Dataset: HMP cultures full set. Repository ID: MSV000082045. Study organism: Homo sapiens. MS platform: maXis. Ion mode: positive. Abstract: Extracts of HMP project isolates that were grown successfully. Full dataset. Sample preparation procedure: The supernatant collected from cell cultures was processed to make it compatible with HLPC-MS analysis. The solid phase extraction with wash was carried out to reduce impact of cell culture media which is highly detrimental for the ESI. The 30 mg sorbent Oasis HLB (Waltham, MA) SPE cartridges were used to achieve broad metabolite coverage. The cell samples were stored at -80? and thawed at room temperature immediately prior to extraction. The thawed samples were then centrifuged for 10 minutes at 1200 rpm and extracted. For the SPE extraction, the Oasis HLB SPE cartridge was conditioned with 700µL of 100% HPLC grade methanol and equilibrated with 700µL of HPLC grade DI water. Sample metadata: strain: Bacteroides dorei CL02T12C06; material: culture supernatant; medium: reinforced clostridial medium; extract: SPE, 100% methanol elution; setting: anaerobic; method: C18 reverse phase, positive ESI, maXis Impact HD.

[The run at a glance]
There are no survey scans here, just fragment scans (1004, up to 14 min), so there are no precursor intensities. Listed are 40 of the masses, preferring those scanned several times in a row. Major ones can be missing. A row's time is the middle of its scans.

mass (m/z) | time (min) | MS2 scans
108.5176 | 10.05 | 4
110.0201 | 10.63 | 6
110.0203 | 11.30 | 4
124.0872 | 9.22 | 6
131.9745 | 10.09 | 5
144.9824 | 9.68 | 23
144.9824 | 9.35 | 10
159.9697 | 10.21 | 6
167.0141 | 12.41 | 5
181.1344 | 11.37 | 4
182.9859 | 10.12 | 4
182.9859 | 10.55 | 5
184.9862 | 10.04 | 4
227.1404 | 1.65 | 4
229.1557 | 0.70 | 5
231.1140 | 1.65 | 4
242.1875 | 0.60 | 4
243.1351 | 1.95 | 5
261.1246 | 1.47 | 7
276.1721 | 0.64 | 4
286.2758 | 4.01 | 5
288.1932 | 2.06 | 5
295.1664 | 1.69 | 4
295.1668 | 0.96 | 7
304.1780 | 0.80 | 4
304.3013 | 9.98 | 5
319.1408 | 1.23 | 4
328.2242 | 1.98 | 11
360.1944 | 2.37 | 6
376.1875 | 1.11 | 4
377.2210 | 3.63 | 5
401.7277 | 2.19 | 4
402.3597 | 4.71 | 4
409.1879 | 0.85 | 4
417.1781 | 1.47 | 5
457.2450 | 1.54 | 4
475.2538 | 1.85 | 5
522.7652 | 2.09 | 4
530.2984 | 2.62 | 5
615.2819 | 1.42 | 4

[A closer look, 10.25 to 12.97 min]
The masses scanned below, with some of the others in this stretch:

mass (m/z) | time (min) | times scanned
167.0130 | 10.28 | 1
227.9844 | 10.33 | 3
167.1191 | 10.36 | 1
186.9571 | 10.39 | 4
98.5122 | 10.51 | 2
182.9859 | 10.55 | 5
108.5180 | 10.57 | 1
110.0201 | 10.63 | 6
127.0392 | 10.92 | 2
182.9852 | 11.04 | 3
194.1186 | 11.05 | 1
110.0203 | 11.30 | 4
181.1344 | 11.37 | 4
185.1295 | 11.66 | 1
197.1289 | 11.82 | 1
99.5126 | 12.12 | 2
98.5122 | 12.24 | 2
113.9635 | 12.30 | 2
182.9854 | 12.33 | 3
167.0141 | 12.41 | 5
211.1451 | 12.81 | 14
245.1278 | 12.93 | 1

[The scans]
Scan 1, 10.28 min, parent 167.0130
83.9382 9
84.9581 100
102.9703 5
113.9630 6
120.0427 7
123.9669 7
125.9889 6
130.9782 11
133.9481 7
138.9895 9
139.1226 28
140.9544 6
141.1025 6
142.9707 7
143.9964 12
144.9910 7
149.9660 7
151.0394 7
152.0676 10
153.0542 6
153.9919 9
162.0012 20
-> Likely inorganic or metal-containing ion. This scan alone may not settle the call. Estimated probability 0.72.

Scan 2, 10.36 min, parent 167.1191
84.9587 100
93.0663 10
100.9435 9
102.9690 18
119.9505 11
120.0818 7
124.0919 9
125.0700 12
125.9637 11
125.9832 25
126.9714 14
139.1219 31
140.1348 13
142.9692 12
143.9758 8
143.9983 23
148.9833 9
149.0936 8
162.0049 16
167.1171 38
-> Best ion formula, uncertain: C9H15N2O+. This scan alone may not settle the call. Some main peaks are unassigned, so the spectrum may be mixed.

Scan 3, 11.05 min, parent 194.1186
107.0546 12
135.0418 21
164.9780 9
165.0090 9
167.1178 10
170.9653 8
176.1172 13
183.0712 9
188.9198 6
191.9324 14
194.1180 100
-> Best ion formula, uncertain: C11H16NO2+. This scan alone may not settle the call.

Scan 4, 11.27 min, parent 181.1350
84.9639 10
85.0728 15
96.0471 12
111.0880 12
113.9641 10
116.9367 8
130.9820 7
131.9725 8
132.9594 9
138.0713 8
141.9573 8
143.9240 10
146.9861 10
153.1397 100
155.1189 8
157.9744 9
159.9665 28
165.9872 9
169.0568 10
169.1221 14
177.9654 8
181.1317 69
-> Best ion formula, uncertain: C10H17N2O+. This scan alone may not settle the call.

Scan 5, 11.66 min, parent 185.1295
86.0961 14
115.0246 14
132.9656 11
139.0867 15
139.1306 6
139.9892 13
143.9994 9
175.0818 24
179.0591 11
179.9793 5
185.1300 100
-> Neutral losses: C2H6O to 139.0867. Low-mass fragments fit 86.0961 C5H12N+. Commonly read as 86.0961 (leucine or isoleucine immonium), though other structures fit. No confident formula. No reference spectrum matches.

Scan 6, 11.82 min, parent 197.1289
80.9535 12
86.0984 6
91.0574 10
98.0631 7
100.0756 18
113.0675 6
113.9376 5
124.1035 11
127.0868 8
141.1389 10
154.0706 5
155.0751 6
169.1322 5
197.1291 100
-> Best ion formula, uncertain: C10H17N2O2+.

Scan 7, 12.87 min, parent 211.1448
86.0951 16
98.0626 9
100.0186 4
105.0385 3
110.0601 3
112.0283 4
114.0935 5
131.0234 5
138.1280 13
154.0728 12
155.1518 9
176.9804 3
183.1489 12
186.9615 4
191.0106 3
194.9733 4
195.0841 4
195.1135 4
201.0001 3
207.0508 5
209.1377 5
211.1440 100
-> [M+H]+ of C11H18N2O2; a weak lead is Cyclo(proline-leucine), CC(C)CC1NC(=O)C2CCCN2C1=O or something close to it.

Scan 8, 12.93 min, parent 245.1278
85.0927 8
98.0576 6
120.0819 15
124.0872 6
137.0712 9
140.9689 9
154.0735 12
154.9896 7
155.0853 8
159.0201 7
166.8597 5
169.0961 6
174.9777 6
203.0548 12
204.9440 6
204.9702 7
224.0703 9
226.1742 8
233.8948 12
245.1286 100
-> Best ion formula, uncertain: C14H17N2O2+.

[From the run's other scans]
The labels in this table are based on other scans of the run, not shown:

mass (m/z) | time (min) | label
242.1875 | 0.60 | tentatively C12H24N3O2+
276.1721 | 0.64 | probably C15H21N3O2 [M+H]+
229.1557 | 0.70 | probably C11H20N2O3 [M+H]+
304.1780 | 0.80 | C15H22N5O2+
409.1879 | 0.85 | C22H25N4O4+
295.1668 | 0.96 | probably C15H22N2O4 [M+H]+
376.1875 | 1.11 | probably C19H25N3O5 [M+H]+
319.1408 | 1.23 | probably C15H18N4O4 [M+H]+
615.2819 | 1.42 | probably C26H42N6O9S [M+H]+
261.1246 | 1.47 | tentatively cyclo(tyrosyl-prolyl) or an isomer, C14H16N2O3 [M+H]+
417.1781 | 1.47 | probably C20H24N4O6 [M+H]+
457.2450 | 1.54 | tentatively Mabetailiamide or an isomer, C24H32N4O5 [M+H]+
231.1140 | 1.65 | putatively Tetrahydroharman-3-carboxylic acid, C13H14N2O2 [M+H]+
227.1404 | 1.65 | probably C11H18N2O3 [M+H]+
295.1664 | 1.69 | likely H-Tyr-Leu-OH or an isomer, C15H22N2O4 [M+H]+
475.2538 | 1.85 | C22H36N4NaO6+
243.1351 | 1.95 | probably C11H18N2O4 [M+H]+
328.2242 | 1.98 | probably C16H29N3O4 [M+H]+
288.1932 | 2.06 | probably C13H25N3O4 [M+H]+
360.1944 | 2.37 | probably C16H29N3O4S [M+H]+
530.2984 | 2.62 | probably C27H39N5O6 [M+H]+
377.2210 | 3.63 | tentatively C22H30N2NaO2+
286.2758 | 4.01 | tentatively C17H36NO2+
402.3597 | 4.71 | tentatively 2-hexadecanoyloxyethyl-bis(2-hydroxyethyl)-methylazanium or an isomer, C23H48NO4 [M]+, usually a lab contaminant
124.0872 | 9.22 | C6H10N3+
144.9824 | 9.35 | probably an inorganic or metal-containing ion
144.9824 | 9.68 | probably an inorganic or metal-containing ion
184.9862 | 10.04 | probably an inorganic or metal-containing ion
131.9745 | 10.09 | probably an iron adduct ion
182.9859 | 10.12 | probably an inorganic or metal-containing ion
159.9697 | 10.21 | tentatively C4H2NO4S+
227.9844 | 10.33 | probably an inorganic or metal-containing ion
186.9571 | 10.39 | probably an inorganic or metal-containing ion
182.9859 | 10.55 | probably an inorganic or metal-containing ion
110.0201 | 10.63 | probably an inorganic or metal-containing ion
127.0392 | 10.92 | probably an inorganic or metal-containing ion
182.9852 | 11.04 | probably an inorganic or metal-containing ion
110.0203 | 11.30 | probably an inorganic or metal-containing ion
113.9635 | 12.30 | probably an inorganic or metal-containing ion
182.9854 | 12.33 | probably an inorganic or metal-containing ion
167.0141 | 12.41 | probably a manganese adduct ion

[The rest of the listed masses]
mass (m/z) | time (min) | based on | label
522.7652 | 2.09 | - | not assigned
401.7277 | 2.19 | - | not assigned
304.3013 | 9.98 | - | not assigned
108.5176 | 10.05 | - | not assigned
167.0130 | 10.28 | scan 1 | probably an inorganic or metal-containing ion
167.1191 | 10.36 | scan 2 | tentatively C9H15N2O+ (the spectrum may be mixed)
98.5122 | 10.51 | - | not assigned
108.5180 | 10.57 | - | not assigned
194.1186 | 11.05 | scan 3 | tentatively C11H16NO2+
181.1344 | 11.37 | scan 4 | tentatively C10H17N2O+
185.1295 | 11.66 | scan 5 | not assigned
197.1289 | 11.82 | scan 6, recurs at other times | tentatively C10H17N2O2+ (perhaps background, or a peak's tail)
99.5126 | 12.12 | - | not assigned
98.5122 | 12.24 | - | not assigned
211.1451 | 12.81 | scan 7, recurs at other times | tentatively Cyclo(proline-leucine) or an isomer, C11H18N2O2 [M+H]+ (perhaps background, or a peak's tail)
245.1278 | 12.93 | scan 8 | tentatively C14H17N2O2+